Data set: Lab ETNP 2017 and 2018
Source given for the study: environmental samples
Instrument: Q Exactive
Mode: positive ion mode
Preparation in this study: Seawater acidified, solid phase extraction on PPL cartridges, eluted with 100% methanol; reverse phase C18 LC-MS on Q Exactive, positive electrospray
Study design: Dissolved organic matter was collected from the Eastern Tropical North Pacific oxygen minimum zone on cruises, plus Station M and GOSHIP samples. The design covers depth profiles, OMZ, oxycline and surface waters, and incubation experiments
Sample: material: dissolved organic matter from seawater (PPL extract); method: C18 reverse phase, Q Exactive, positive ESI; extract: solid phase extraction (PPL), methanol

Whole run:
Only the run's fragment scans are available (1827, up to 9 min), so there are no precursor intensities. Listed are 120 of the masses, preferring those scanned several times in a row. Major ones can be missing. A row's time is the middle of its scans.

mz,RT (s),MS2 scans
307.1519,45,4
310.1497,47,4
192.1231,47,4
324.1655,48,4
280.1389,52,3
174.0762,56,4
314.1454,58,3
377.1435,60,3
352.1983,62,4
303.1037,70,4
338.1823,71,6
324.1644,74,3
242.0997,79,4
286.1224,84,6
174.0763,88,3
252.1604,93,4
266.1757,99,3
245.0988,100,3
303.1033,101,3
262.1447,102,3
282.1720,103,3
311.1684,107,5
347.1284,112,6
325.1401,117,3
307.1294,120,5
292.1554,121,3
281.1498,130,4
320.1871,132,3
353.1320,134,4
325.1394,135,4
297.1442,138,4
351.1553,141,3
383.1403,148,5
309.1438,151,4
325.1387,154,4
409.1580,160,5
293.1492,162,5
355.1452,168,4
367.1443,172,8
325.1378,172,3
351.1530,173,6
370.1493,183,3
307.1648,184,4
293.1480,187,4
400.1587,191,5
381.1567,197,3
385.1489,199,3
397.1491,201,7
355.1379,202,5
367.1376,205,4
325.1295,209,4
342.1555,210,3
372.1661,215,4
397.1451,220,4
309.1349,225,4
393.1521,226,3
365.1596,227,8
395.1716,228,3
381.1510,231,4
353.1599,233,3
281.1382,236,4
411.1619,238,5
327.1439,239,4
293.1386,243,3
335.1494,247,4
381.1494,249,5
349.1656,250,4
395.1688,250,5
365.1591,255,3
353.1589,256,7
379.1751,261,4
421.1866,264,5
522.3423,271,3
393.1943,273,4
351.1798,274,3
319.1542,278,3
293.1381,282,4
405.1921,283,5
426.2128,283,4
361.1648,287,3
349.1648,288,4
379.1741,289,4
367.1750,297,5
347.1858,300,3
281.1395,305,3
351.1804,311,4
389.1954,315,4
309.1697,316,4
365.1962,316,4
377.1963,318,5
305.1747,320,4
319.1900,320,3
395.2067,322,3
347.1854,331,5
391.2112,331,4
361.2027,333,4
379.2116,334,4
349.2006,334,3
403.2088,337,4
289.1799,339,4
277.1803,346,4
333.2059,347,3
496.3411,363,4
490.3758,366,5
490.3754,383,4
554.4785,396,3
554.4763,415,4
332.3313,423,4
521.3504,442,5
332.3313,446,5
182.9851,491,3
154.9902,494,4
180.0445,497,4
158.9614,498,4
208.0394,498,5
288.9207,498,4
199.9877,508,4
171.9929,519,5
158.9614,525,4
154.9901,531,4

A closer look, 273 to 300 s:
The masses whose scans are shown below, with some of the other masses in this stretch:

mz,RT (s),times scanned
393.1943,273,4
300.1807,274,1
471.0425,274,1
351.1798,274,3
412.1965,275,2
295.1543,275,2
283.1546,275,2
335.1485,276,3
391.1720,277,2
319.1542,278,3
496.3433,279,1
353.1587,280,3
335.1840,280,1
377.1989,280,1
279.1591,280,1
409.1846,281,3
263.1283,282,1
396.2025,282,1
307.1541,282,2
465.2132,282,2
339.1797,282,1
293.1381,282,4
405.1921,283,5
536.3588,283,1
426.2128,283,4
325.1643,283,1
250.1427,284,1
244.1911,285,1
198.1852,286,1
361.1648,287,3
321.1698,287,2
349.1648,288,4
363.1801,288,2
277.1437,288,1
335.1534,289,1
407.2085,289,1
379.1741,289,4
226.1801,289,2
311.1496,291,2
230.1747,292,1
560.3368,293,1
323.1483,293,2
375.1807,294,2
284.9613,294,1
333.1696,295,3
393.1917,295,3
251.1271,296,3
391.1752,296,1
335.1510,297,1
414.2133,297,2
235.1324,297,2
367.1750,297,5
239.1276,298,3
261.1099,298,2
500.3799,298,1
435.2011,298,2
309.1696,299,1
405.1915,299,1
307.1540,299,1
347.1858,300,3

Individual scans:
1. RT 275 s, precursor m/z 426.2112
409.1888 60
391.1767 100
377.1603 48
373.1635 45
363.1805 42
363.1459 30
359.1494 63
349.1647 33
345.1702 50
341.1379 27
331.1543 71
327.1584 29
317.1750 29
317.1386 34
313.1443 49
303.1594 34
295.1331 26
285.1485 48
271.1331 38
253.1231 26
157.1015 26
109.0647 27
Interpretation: C21H32NO8+; most likely C21H28O8 as [M+NH4]+. No structure assigned. (p = 0.96)

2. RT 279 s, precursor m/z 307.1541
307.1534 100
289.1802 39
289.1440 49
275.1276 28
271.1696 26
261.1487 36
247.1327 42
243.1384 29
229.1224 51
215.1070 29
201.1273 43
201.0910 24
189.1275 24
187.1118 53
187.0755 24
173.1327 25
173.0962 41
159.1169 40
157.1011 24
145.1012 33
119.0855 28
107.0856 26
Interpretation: The ion is C17H23O5+. (p = 1.00)

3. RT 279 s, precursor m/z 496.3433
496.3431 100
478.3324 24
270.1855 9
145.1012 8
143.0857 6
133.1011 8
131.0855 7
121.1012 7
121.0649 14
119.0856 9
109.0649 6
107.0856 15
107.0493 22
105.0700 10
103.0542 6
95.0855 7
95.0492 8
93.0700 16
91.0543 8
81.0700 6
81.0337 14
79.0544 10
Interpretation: The ion is C31H46NO4+. (p = 0.98)

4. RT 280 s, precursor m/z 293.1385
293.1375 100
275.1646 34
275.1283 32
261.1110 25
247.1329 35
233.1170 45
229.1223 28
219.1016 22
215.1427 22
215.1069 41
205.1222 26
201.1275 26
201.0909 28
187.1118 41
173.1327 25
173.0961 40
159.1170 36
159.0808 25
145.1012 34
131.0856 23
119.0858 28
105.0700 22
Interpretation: The ion is C16H21O5+. (p = 1.00)

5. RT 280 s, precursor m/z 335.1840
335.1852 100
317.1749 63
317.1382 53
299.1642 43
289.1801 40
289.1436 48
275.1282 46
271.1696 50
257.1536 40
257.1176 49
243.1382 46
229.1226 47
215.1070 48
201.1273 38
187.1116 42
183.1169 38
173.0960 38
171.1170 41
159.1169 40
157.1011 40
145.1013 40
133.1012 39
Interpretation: The ion is C19H27O5+. (p = 1.00)

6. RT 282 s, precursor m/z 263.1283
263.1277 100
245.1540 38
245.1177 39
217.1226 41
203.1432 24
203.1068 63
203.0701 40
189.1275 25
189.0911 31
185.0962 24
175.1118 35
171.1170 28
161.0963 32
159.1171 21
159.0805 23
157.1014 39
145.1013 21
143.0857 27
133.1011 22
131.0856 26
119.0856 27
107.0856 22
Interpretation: The ion is C15H19O4+. (p = 1.00)

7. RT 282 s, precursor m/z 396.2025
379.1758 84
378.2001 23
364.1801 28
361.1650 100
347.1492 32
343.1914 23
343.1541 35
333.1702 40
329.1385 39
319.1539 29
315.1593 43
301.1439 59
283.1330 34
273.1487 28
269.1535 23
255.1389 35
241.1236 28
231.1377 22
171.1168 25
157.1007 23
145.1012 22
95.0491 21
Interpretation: C20H30NO7+; most likely C20H26O7 as [M+NH4]+. No structure assigned. (p = 0.96)

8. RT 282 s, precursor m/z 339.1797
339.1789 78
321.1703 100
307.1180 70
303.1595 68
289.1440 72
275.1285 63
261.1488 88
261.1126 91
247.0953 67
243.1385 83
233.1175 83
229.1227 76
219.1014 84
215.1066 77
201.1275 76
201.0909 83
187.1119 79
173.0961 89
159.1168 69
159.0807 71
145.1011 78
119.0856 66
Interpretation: Neutral losses: H2O to 321.1703, 2 H2O to 303.1595, C6H12O6 to 159.1168. Best ion formula, uncertain: C18H27O6+. (p = 0.81)

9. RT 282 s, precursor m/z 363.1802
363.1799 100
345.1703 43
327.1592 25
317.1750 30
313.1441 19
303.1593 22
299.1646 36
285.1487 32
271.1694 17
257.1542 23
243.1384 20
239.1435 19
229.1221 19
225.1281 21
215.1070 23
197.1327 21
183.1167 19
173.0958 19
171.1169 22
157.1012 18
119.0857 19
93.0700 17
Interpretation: The ion is C20H27O6+. (p = 1.00)

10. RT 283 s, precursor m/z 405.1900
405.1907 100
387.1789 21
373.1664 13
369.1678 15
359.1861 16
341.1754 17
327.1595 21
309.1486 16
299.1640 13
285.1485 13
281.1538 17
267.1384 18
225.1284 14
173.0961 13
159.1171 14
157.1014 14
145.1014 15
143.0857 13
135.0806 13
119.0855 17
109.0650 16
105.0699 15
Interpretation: The ion is C22H29O7+. (p = 0.99)

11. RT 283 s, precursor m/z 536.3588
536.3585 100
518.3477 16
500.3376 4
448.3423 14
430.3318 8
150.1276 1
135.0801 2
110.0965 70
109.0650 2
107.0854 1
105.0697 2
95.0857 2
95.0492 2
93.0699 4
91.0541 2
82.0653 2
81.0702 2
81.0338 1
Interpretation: The ion is C30H50NO7+. (p = 0.99)

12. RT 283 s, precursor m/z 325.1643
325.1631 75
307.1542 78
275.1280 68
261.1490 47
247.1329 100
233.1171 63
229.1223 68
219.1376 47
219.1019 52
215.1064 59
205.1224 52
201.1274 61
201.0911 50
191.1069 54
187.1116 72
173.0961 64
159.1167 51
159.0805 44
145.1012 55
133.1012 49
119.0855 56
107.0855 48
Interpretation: C17H25O6+; most likely C17H24O6 as [M+H]+. No structure assigned. (p = 0.75)

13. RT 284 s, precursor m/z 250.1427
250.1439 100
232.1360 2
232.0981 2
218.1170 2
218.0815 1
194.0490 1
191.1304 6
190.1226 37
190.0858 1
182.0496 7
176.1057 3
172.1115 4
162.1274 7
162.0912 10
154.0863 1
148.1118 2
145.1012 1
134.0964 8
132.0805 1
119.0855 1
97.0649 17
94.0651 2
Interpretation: The ion is C14H20NO3+. (p = 1.00)

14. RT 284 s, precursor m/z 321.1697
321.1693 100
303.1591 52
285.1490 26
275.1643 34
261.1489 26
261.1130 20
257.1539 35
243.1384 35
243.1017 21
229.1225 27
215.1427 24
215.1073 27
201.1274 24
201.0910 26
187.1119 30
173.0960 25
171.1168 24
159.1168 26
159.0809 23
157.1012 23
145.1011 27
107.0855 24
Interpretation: The ion is C18H25O5+. (p = 1.00)

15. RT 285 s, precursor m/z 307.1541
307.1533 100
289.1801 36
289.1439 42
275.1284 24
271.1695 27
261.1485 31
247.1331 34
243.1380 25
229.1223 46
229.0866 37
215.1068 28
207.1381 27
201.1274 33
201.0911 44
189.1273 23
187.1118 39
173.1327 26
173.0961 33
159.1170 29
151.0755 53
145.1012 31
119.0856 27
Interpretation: Elutes with scan 12, and together they fit one molecule, C17H24O6, as [M+H]+ there and [M+H-H2O]+ here. That would make the ion C17H23O5+.

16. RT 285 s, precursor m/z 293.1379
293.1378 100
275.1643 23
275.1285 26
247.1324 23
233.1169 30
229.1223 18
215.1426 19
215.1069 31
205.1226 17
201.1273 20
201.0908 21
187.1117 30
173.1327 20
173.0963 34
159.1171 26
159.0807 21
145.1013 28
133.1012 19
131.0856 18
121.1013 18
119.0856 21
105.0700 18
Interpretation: The ion is C16H21O5+. (p = 1.00)

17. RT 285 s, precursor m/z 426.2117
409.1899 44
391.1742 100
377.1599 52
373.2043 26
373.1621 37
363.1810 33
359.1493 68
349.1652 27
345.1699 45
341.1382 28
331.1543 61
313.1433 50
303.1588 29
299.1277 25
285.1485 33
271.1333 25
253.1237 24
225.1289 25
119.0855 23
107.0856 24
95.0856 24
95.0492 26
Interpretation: C21H32NO8+; most likely C21H28O8 as [M+NH4]+. No structure assigned. (p = 0.95)

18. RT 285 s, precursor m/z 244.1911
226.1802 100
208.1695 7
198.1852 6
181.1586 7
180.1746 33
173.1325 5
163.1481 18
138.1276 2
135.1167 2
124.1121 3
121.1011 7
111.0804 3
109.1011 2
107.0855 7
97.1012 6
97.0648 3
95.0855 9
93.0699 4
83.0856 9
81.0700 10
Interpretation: C13H26NO3+; most likely C13H25NO3 as [M+H]+. No structure assigned. (p = 0.99). Likely class: Fatty Acyls.
Structure candidates for C13H25NO3 [M+H]+, most likely first:
13-amino-13-oxotridecanoic acid, NC(=O)CCCCCCCCCCCC(=O)O (in silico) (0.21)
something else (0.79)

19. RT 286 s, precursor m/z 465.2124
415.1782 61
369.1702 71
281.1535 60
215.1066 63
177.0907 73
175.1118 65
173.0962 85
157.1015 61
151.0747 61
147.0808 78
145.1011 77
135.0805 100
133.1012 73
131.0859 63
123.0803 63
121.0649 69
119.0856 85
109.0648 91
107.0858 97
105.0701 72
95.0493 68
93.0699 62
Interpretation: The ion is C24H33O9+. (p = 0.99)

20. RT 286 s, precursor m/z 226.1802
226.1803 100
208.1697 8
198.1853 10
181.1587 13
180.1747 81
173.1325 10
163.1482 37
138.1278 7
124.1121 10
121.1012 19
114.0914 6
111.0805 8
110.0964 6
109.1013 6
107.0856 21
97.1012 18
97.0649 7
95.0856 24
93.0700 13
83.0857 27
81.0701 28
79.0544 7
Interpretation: Appears at about the same time as scan 18, and together they fit one molecule, C13H25NO3, as [M+H]+ there and [M+H-H2O]+ here. So this ion is probably C13H24NO2+.

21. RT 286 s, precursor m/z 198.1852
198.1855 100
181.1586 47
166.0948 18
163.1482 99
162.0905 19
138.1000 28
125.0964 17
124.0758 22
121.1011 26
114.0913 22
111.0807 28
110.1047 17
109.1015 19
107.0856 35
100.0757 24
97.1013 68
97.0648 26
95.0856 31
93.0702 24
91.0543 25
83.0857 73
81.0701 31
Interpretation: The ion is C12H24NO+. (p = 1.00)

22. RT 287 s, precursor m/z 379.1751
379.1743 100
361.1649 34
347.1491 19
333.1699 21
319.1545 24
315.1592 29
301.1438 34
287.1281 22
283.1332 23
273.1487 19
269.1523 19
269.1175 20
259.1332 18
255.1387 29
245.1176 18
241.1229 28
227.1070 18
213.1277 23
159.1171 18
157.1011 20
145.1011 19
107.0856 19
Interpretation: C20H27O7+; most likely C20H26O7 as [M+H]+. No structure assigned. (p = 0.91)

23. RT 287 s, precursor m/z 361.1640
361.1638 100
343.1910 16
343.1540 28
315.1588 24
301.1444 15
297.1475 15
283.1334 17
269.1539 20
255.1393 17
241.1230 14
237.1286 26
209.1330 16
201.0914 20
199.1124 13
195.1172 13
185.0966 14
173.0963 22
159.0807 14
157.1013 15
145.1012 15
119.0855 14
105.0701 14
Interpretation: Appears at about the same time as scan 22, and the two masses fit one molecule, C20H26O7, as [M+H]+ there and [M+H-H2O]+ here. That would make the ion C20H25O6+.

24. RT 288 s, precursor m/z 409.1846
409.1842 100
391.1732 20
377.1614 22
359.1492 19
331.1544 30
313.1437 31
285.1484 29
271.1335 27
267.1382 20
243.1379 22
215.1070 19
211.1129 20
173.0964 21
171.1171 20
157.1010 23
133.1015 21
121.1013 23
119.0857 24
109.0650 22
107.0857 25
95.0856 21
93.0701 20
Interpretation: C21H29O8+; most likely C21H28O8 as [M+H]+. No structure assigned. (p = 0.91)

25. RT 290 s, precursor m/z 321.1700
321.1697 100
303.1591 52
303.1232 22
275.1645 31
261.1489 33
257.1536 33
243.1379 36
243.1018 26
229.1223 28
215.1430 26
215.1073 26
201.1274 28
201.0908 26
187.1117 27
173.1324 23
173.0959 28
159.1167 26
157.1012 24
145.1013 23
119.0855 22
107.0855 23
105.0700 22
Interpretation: The ion is C18H25O5+. (p = 1.00)

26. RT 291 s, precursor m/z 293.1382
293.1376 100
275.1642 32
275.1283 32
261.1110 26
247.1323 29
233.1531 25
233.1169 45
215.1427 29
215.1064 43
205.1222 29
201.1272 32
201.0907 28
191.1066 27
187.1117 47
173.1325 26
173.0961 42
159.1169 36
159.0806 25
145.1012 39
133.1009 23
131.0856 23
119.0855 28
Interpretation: The ion is C16H21O5+. (p = 1.00)

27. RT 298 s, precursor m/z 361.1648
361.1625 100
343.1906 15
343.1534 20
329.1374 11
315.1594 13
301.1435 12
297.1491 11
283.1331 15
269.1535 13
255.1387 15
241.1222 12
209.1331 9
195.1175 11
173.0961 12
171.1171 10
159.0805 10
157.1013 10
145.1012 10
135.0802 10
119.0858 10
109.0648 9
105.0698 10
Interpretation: Elutes with scan 22, and the two masses fit one molecule, C20H26O7, as [M+H]+ there and [M+H-H2O]+ here. The ion is then C20H25O6+.

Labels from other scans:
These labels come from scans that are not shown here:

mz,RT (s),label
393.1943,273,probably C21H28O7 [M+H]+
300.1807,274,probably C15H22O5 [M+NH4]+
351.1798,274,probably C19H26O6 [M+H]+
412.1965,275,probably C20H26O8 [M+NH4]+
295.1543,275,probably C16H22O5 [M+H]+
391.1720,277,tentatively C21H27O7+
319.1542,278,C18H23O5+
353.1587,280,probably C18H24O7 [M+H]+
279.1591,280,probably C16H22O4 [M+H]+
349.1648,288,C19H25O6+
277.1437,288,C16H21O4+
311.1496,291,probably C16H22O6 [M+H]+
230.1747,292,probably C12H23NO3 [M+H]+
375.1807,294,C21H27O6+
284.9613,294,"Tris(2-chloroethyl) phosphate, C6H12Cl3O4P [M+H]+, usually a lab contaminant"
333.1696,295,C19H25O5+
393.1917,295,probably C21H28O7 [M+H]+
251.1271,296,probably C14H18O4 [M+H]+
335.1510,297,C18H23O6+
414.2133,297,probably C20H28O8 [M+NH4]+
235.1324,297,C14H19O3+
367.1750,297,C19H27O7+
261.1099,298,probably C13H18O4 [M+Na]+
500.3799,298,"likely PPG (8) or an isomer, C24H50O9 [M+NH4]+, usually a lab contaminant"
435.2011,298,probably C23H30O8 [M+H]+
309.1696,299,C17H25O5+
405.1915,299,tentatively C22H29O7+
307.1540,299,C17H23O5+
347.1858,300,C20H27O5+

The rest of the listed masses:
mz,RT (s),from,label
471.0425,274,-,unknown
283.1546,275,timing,probably [M+H]+ of the molecule that gives 300.1807 (C15H22O5)
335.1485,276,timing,probably [M+H-H2O]+ of the molecule that gives 353.1587 (C18H24O7)
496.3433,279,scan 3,C31H46NO4+
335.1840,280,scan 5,C19H27O5+
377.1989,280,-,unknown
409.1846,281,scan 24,probably C21H28O8 [M+H]+
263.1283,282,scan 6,C15H19O4+
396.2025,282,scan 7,probably C20H26O7 [M+NH4]+
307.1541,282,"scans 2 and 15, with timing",probably [M+H-H2O]+ of the molecule that gives 325.1643 (C17H24O6)
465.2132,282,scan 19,C24H33O9+
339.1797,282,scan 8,tentatively C18H27O6+
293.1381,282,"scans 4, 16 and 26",C16H21O5+
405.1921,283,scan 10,C22H29O7+
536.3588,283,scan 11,C30H50NO7+
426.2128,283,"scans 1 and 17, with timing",probably [M+NH4]+ of the molecule that gives 409.1846 (C21H28O8)
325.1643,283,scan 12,probably C17H24O6 [M+H]+
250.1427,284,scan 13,C14H20NO3+
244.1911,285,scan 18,probably C13H25NO3 [M+H]+
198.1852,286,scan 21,C12H24NO+
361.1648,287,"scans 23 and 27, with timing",probably [M+H-H2O]+ of the molecule that gives 379.1741 (C20H26O7)
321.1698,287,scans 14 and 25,C18H25O5+
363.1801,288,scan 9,C20H27O6+
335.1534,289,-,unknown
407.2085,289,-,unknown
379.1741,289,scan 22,probably C20H26O7 [M+H]+
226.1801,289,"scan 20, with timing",probably [M+H-H2O]+ of the molecule that gives 244.1911 (C13H25NO3)
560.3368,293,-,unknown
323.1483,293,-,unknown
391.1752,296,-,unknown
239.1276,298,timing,probably [M+H]+ of the molecule that gives 261.1099 (C13H18O4)

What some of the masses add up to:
- At 274 s, 2 masses probably come from one molecule, C15H22O5: 300.1807 [M+NH4]+ and 283.1546 [M+H]+.
- At 280 s, 2 masses probably come from one molecule, C18H24O7: 353.1587 [M+H]+ and 335.1485 [M+H-H2O]+.
- At 281 s, 2 masses probably come from one molecule, C21H28O8: 409.1846 [M+H]+ and 426.2128 [M+NH4]+.
- At 283 s, 2 masses probably come from one molecule, C17H24O6: 325.1643 [M+H]+ and 307.1541 [M+H-H2O]+.
- At 285 s, 2 masses probably come from one molecule, C13H25NO3: 244.1911 [M+H]+ and 226.1801 [M+H-H2O]+.
- At 289 s, 2 masses probably come from one molecule, C20H26O7: 379.1741 [M+H]+ and 361.1648 [M+H-H2O]+.
- At 298 s, 2 masses probably come from one molecule, C13H18O4: 261.1099 [M+Na]+ and 239.1276 [M+H]+.